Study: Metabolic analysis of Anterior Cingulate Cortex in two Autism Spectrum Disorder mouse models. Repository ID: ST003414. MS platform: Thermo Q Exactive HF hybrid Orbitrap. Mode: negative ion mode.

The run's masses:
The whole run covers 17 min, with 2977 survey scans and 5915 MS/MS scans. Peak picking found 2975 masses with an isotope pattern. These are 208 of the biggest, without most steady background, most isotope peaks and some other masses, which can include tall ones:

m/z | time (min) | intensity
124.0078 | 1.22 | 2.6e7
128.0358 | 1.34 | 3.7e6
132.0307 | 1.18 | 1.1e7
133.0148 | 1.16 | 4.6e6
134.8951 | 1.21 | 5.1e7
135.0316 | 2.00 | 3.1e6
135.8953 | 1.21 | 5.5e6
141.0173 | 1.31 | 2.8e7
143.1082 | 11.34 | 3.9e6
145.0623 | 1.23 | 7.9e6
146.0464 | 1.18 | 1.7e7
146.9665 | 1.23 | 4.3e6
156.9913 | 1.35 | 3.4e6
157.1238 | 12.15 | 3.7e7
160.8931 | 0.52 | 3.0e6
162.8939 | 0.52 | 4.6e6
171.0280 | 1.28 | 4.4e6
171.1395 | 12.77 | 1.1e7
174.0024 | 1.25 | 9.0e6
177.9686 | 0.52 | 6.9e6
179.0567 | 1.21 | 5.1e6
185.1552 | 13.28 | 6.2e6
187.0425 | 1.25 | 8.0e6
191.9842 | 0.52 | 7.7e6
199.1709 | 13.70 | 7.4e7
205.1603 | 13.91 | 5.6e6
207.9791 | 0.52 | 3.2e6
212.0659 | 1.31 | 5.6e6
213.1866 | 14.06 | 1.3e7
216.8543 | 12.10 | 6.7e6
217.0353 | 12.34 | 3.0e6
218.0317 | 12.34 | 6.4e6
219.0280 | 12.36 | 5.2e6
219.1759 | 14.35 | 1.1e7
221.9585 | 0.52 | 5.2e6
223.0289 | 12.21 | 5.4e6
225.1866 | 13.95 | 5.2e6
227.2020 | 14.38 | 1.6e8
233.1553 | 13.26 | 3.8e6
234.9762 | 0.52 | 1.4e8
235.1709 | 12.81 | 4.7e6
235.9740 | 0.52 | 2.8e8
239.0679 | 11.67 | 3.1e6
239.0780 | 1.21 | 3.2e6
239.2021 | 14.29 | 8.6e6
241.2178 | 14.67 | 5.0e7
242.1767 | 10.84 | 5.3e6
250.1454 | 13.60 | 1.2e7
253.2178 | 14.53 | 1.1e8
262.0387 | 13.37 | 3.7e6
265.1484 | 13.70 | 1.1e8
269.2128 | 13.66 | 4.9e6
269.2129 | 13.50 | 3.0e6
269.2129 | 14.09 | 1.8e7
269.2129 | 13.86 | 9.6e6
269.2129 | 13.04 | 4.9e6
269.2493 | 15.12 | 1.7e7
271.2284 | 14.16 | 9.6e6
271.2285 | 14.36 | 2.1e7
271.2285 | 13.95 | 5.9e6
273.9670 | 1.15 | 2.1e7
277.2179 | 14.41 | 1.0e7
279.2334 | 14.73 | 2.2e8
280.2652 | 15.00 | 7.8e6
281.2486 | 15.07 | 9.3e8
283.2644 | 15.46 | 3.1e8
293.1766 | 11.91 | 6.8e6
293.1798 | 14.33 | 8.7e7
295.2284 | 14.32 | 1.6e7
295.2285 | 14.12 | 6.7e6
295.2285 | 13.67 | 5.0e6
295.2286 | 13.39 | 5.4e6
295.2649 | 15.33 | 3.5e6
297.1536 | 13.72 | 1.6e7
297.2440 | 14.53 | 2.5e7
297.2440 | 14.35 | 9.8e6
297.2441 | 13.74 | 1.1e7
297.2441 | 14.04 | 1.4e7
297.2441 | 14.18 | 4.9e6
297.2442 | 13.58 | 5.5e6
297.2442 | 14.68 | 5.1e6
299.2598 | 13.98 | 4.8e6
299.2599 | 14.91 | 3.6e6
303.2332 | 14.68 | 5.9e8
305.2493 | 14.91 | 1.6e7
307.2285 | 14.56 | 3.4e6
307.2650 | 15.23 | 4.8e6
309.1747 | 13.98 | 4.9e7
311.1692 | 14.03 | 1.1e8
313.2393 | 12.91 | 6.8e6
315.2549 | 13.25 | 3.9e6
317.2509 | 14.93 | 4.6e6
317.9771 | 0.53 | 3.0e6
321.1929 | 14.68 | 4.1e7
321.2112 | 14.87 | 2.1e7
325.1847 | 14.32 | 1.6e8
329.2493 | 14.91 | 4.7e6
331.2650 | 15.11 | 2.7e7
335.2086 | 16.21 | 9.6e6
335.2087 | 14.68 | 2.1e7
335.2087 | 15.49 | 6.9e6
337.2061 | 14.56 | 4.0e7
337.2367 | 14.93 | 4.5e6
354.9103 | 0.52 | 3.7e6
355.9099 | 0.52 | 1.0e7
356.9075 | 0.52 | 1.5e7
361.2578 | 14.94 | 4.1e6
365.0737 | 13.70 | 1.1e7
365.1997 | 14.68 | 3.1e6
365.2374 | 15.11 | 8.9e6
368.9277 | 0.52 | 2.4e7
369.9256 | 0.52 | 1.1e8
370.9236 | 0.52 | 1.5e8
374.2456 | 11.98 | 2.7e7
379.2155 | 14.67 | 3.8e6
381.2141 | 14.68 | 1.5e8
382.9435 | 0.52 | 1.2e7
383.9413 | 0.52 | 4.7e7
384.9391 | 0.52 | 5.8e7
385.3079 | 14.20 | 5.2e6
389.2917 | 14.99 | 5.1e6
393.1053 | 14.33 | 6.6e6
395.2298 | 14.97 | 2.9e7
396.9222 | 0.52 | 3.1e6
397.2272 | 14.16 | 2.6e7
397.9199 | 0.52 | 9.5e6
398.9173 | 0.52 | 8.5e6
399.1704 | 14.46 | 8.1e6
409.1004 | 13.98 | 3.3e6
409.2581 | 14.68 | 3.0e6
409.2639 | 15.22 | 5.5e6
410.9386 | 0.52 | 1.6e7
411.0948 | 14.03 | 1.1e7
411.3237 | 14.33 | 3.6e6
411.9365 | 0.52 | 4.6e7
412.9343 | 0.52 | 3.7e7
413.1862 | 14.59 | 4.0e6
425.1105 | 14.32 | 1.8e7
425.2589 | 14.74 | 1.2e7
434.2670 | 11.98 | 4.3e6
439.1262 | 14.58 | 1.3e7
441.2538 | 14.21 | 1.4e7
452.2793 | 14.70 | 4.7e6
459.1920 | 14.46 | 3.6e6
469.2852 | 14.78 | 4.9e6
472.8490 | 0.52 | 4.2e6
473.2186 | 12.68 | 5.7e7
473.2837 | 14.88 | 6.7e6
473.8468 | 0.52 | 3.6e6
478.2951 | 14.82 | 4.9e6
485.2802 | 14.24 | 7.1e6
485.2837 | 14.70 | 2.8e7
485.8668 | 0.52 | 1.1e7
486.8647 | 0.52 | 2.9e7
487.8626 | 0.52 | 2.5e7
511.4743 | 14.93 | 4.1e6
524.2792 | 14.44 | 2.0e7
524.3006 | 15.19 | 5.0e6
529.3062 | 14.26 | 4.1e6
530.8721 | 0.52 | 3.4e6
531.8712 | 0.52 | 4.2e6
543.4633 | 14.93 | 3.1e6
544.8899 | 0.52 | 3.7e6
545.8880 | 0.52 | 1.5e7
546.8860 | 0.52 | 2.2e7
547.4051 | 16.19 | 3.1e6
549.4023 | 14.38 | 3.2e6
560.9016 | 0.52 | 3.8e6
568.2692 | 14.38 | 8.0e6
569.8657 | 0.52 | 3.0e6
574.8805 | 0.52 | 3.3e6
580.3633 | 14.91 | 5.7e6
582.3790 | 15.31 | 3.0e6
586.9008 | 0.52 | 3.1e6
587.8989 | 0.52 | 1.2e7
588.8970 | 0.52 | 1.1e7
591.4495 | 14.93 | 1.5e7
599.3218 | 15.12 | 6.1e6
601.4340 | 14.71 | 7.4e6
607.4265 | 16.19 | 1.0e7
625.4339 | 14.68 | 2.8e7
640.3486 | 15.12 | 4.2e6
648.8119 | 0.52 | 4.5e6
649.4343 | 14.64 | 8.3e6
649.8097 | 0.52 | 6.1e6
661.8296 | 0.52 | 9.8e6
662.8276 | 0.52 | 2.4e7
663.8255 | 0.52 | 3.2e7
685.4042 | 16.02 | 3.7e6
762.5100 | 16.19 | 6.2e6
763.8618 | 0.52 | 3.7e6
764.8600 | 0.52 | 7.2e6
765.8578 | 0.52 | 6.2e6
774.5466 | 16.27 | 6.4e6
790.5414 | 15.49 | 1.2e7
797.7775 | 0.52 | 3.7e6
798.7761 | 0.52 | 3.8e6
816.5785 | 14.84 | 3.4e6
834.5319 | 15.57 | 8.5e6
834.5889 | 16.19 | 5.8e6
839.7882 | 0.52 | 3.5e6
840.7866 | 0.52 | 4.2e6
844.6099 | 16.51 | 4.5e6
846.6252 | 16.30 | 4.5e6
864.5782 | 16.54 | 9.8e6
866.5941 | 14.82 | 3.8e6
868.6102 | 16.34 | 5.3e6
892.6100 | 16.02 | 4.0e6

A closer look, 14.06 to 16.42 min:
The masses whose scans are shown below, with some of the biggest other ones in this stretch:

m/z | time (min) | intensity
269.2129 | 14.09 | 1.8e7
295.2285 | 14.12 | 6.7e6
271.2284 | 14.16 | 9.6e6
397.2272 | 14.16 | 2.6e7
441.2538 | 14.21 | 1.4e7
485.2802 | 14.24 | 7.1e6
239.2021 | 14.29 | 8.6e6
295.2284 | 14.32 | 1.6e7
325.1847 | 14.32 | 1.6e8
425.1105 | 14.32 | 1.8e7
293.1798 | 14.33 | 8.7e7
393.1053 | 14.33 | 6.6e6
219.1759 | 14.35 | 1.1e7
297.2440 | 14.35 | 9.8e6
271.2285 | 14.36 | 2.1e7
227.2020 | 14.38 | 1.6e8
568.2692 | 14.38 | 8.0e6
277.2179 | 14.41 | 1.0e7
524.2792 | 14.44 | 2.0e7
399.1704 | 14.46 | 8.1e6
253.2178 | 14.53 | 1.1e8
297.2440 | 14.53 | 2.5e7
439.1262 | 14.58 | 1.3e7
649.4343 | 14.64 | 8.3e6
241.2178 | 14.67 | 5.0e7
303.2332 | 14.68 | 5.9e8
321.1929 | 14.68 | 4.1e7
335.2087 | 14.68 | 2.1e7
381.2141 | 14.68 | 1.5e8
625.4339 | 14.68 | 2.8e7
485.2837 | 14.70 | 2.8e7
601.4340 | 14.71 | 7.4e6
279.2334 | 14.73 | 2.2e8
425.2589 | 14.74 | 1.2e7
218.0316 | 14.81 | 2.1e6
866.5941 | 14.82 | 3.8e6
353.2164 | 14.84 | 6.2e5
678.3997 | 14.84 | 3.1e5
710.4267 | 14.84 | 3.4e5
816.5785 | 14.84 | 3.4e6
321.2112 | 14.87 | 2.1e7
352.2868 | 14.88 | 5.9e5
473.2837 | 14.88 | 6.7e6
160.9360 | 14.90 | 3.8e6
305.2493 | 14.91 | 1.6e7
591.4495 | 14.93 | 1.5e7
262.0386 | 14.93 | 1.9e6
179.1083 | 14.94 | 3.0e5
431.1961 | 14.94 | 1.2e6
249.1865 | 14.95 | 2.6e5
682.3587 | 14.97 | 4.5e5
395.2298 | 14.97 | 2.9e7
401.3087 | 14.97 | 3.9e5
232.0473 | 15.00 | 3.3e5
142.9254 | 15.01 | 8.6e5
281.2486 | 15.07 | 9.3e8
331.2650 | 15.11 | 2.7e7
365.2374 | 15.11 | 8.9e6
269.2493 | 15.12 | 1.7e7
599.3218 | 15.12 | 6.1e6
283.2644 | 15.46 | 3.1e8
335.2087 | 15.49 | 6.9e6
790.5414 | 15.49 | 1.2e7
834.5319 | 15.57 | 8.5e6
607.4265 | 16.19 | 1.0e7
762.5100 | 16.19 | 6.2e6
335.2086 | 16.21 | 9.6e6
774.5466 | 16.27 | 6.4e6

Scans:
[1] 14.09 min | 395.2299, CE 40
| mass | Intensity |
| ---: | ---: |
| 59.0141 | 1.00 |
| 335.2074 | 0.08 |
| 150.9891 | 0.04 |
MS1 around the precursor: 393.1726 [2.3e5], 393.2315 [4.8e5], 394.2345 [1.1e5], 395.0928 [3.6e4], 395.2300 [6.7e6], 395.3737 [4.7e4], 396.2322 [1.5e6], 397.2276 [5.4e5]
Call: Tentative formulas, best first: C18H35O9-, score 0.88.

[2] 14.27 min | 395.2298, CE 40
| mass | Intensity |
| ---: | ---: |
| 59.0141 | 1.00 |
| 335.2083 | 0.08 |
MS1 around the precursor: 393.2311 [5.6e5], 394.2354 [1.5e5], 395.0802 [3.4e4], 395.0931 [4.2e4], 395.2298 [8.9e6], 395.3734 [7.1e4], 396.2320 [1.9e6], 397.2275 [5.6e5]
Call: Level 4: C18H35O9-.
Fragment ions:
  59.0141 C2H3O2-
  335.2083 C16H31O7- (C2H4O2 lost)

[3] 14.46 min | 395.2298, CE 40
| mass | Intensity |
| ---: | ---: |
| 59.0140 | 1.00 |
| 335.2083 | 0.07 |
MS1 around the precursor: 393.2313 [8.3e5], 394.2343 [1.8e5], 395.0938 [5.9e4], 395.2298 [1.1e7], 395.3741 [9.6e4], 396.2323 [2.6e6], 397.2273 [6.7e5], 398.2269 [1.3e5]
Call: Formula only (level 4): ion C18H35O9-; adduct uncertain.
Fragment ions:
  59.0140 C2H3O2-
  335.2083 C16H31O7- (C2H4O2 lost)

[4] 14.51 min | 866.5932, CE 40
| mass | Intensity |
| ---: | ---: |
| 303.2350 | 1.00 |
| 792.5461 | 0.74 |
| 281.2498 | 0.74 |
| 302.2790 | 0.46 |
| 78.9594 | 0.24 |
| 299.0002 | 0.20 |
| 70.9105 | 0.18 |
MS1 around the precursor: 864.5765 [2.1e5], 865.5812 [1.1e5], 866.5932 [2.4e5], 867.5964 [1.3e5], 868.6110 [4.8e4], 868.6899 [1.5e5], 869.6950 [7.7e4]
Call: Lipid PC 38:5 (C46H82NO8P, [M+CH3COO]-); chains and positions are not fixed.
Fragment ions:
  78.9594 O3P-
  281.2498 C18H33O2-

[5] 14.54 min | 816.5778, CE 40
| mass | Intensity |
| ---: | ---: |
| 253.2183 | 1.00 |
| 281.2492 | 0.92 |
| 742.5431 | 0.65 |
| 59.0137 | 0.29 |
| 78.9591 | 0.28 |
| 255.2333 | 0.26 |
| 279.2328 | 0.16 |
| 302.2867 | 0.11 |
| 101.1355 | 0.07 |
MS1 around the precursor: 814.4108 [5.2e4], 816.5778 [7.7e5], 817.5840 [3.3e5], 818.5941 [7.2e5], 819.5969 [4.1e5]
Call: PC 16:1_18:1, C42H80NO8P, [M+CH3COO]-; phosphatidylcholine by its class-specific fragments. Chain lengths come from the fragments; sn-positions and double-bond positions are open.
Fragment ions:
  59.0137 C2H3O2-
  78.9591 O3P-
  253.2183 C16H29O2-
  255.2333 C16H31O2-
  279.2328 C18H31O2-
  281.2492 C18H33O2-
  302.2867 C21H36N-
  742.5431 C41H77NO8P- (C3H6O2 lost)

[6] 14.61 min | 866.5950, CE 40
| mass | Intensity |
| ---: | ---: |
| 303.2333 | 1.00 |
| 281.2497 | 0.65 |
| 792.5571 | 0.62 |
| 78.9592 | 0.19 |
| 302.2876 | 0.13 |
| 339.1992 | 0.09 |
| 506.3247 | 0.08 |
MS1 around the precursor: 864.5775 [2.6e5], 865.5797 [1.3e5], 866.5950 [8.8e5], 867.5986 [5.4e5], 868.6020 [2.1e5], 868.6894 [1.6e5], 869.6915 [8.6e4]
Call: [M+CH3COO]- of PC 18:1_20:4, C46H82NO8P (rule-based lipid annotation).
Fragment ions:
  78.9592 O3P-
  281.2497 C18H33O2-
  303.2333 C20H31O2-
  792.5571 C45H79NO8P- (C3H6O2 lost)

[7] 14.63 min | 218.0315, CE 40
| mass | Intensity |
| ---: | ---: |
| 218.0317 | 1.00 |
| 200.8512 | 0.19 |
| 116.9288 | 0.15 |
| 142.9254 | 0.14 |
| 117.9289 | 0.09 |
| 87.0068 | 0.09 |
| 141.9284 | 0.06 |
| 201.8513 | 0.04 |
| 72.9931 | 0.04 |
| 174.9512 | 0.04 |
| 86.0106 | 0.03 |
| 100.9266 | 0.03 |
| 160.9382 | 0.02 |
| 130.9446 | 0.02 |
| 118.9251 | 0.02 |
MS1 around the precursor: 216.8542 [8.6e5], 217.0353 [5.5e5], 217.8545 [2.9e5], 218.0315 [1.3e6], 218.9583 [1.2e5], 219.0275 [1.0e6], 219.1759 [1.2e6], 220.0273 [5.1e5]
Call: Reads as inorganic or metal-containing ion.

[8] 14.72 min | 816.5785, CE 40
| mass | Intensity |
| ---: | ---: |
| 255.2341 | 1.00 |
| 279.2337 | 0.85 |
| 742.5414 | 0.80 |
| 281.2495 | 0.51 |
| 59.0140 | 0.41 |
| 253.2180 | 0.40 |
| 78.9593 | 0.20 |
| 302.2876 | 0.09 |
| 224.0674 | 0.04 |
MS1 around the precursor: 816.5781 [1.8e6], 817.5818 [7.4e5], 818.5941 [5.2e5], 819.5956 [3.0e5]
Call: Level 3: PC 34:2 | C42H80NO8P | [M+CH3COO]-.
Fragment ions:
  59.0140 C2H3O2-
  78.9593 O3P-
  253.2180 C16H29O2-
  255.2341 C16H31O2-
  279.2337 C18H31O2-
  281.2495 C18H33O2-
  742.5414 C41H77NO8P- (C3H6O2 lost)

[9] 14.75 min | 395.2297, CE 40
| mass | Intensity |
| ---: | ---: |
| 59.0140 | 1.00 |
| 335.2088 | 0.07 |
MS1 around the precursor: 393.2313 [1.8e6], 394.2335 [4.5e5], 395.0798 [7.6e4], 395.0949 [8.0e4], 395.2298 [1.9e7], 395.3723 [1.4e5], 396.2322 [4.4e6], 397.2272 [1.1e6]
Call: Formula only (level 4): ion C18H35O9-; adduct uncertain.
Fragment ions:
  59.0140 C2H3O2-
  335.2088 C16H31O7- (C2H4O2 lost)

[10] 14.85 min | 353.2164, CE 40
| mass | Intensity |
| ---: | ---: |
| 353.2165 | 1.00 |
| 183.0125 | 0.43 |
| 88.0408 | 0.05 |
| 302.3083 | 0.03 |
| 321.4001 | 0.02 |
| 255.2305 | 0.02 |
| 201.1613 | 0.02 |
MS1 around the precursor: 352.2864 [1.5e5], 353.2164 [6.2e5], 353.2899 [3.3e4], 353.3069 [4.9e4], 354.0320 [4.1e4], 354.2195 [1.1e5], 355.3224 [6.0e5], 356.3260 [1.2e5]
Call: Tentative formulas, best first: C20H33O3S-, score 0.20.

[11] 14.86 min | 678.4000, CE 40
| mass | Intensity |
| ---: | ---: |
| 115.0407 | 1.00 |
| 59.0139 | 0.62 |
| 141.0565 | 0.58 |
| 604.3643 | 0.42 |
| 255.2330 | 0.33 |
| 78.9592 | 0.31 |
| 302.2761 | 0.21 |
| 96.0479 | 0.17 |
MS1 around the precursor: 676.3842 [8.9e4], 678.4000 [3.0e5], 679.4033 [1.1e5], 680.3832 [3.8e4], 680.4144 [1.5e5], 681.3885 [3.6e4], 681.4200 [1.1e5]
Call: Ion formula probably C33H61NO11P-.
Fragment ions:
  59.0139 C2H3O2-
  78.9592 O3P-
  115.0407 C5H7O3-
  141.0565 C7H9O3-
  255.2330 C16H31O2-
  604.3643 C30H55NO9P- (C3H6O2 lost)

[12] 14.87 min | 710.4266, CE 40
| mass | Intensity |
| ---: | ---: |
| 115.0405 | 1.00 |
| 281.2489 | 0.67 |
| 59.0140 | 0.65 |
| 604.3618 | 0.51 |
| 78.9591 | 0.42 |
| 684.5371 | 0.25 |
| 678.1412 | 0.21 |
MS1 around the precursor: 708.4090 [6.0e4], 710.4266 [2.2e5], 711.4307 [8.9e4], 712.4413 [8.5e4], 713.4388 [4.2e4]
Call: Ion formula probably C34H65NO12P-.
Fragment ions:
  59.0140 C2H3O2-
  78.9591 O3P-
  115.0405 C5H7O3-
  281.2489 C18H33O2-

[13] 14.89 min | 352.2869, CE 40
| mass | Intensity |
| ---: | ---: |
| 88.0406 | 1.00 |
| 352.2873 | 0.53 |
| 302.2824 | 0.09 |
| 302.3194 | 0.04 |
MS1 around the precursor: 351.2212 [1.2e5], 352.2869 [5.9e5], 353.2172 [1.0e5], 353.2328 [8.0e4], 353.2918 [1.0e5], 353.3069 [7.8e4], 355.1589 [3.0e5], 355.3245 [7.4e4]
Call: Likely formula C21H39NO3 ([M-H]-, ion C21H38NO3-).
Fragment ions:
  88.0406 C3H6NO2-
  352.2873 precursor

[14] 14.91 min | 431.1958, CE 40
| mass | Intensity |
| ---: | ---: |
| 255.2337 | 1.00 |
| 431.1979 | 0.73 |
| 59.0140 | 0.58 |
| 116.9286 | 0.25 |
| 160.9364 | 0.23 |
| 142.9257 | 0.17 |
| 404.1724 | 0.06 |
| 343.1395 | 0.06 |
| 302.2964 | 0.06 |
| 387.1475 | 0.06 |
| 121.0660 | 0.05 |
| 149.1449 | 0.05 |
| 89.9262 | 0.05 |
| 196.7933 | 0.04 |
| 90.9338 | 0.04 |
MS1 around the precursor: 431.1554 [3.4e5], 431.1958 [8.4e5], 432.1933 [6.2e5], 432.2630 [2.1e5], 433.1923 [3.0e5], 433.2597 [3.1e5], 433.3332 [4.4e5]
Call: Unassigned.

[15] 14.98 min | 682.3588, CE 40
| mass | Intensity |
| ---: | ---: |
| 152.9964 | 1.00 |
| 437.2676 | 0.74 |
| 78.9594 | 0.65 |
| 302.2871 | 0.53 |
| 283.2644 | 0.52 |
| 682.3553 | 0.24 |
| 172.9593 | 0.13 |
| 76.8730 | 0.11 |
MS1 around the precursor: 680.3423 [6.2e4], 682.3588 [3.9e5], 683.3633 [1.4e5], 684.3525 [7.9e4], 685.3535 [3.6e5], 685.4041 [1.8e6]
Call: Ion formula probably C31H57NO13P-. This ion alone may not settle the call.
Fragment ions:
  78.9594 O3P-
  152.9964 C3H6O5P-
  283.2644 C18H35O2-
  302.2871 C21H36N-
  437.2676 C21H42O7P-
  682.3553 precursor

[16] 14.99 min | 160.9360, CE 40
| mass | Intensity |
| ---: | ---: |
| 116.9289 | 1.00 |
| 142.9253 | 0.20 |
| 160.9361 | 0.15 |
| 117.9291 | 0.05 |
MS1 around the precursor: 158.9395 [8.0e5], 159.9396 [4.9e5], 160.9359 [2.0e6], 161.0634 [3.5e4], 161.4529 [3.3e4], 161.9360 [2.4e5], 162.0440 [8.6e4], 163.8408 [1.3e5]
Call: Reads as inorganic or metal-containing ion.

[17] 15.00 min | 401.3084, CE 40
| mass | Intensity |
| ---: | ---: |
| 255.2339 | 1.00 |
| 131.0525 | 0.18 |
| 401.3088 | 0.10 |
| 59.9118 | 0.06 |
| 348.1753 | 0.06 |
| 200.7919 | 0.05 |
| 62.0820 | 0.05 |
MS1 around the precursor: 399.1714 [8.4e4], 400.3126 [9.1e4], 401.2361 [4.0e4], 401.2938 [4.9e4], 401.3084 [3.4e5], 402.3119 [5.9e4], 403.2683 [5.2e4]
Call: Tentative formulas, best first: C26H41O3-, score 0.27.

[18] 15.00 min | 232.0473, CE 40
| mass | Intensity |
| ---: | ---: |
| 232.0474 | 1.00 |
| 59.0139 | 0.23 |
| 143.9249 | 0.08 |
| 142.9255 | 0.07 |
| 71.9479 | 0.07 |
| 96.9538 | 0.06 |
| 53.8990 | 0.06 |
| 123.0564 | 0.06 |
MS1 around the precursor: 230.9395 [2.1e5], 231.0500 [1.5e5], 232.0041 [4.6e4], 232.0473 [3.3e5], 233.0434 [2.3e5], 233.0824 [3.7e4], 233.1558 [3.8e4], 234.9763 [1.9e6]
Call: Reads as inorganic or metal-containing ion.

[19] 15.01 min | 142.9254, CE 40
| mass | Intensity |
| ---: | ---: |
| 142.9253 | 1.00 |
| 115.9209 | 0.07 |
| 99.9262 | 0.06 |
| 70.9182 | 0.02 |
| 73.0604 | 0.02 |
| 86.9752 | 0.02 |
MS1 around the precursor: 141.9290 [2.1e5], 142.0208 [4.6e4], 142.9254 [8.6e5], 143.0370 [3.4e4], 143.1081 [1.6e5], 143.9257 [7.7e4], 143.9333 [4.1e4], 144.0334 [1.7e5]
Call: Reads as inorganic or metal-containing ion.

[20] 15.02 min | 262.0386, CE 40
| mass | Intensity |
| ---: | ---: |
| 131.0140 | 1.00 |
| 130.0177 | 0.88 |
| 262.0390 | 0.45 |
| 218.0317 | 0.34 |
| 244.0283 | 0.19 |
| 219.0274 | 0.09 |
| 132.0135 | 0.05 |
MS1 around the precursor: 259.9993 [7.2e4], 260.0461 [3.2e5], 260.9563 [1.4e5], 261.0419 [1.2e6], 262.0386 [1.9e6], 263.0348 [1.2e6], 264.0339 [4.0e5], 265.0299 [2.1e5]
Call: Reads as metal adduct ion.

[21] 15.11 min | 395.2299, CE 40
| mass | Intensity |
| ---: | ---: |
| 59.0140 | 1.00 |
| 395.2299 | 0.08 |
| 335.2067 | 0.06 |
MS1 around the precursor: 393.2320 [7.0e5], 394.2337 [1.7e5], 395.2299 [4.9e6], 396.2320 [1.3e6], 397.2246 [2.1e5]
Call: Tentative formulas, best first: C18H35O9-, score 0.88.

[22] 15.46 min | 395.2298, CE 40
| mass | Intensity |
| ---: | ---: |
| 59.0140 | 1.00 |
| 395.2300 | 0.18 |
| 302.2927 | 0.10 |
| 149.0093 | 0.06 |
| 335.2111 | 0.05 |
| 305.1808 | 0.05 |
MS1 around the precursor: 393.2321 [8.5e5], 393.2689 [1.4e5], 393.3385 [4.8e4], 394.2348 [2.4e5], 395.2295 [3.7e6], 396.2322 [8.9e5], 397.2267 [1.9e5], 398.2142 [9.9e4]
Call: Ion formula probably C18H35O9-. This ion alone may not settle the call.
Fragment ions:
  59.0140 C2H3O2-
  149.0093 C4H5O6-
  395.2300 precursor

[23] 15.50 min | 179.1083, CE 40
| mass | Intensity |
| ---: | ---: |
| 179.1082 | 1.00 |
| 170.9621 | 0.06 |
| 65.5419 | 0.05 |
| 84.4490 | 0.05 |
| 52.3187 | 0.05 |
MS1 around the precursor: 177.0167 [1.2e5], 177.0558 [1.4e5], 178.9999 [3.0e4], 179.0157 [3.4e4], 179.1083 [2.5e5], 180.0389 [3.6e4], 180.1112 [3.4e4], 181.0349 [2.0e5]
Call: Ion formula probably C11H15O2-. A better scan would help confirm this.

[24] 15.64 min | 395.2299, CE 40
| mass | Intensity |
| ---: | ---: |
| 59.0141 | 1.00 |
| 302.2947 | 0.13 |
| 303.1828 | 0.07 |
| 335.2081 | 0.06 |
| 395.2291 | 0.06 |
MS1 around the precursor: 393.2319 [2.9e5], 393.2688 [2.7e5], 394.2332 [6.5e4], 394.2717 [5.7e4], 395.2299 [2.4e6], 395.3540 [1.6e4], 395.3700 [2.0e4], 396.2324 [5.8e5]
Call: Ion formula probably C18H35O9-. This ion alone may not settle the call.
Fragment ions:
  59.0141 C2H3O2-
  303.1828 C15H27O6- (C3H8O3 lost)
  335.2081 C16H31O7- (C2H4O2 lost)
  395.2291 precursor

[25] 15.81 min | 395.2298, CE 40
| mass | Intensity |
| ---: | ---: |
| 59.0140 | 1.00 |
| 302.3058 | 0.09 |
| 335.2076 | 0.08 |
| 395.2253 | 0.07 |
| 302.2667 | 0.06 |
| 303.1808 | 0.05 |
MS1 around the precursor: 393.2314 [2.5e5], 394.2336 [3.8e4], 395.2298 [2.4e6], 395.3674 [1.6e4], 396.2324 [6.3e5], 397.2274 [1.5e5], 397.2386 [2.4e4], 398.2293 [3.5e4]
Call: Tentative formulas, best first: C18H35O9-, score 0.82. Under C18H35O9-: fragment formulas: 335.2076 C16H31O7-, 59.0140 C2H3O2-.

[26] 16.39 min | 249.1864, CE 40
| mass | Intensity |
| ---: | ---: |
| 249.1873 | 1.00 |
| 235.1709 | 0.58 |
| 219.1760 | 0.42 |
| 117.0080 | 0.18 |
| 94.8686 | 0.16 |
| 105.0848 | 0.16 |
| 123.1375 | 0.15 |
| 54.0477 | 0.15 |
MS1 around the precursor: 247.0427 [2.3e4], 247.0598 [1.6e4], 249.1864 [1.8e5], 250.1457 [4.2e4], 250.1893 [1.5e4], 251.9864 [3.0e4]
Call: Ion formula probably C16H25O2-.
Fragment ions:
  219.1760 C15H23O- (CH2O lost)
  235.1709 C15H23O2- (CH2 lost)
  249.1873 precursor

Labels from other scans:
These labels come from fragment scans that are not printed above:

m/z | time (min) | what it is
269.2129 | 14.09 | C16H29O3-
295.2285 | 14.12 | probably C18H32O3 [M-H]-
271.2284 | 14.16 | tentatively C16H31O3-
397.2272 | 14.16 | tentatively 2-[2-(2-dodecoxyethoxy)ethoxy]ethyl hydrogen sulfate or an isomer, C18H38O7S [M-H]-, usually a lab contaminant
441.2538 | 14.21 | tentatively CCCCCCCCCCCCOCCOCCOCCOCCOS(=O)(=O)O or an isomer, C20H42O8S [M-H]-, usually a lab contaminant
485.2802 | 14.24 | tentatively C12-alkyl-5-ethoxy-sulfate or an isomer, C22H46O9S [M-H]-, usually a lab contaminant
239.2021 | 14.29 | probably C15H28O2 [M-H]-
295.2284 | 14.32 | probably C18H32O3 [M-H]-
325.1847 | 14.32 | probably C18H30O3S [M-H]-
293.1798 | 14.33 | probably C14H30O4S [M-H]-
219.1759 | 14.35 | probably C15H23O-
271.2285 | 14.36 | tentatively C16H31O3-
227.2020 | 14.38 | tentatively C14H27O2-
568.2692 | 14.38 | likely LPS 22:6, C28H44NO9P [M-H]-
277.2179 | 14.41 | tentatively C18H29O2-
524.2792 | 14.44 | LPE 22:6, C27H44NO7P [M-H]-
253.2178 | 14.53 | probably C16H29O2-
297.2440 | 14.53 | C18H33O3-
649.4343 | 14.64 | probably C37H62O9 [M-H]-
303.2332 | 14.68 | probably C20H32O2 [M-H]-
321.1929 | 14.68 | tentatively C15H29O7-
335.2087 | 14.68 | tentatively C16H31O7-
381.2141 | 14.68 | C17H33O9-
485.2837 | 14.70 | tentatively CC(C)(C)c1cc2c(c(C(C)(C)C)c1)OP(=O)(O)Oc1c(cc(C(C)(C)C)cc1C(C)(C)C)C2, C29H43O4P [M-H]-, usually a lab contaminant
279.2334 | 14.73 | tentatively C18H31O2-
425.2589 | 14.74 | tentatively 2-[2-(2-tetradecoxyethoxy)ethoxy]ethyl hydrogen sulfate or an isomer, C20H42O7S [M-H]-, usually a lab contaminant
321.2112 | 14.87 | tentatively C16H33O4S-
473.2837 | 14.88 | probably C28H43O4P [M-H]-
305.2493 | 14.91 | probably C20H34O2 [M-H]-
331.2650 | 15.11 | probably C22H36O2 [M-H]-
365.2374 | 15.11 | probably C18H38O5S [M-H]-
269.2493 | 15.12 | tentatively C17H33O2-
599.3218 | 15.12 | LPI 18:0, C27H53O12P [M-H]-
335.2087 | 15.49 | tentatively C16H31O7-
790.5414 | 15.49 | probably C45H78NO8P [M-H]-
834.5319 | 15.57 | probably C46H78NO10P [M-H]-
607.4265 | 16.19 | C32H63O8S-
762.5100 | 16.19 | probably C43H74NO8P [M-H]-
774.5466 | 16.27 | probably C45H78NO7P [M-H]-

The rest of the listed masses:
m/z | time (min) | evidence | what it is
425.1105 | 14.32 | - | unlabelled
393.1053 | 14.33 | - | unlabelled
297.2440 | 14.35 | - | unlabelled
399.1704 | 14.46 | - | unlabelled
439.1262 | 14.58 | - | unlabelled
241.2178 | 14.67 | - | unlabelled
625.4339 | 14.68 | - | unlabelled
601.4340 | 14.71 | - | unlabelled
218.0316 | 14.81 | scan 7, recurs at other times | probably an inorganic or metal-containing ion (perhaps background, or a peak's tail)
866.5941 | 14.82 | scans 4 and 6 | PC 38:5, C46H82NO8P [M+CH3COO]-
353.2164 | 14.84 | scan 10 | unlabelled
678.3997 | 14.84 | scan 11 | tentatively C33H61NO11P-
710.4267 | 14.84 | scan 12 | tentatively C34H65NO12P-
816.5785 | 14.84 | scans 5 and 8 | PC 16:1_18:1, C42H80NO8P [M+CH3COO]-
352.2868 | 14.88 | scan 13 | probably C21H39NO3 [M-H]-
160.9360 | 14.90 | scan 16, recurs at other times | probably an inorganic or metal-containing ion (perhaps background, or a peak's tail)
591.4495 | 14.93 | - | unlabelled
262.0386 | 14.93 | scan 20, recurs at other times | probably a metal adduct ion (perhaps background, or a peak's tail)
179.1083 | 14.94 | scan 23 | tentatively C11H15O2-
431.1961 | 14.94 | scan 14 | unlabelled
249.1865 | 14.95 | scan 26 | tentatively C16H25O2-
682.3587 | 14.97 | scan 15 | tentatively C31H57NO13P-
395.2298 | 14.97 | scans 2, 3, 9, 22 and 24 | C18H35O9-
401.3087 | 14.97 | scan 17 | unlabelled
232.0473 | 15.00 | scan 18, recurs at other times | probably an inorganic or metal-containing ion (perhaps background, or a peak's tail)
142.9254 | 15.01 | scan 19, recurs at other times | probably an inorganic or metal-containing ion (perhaps background, or a peak's tail)
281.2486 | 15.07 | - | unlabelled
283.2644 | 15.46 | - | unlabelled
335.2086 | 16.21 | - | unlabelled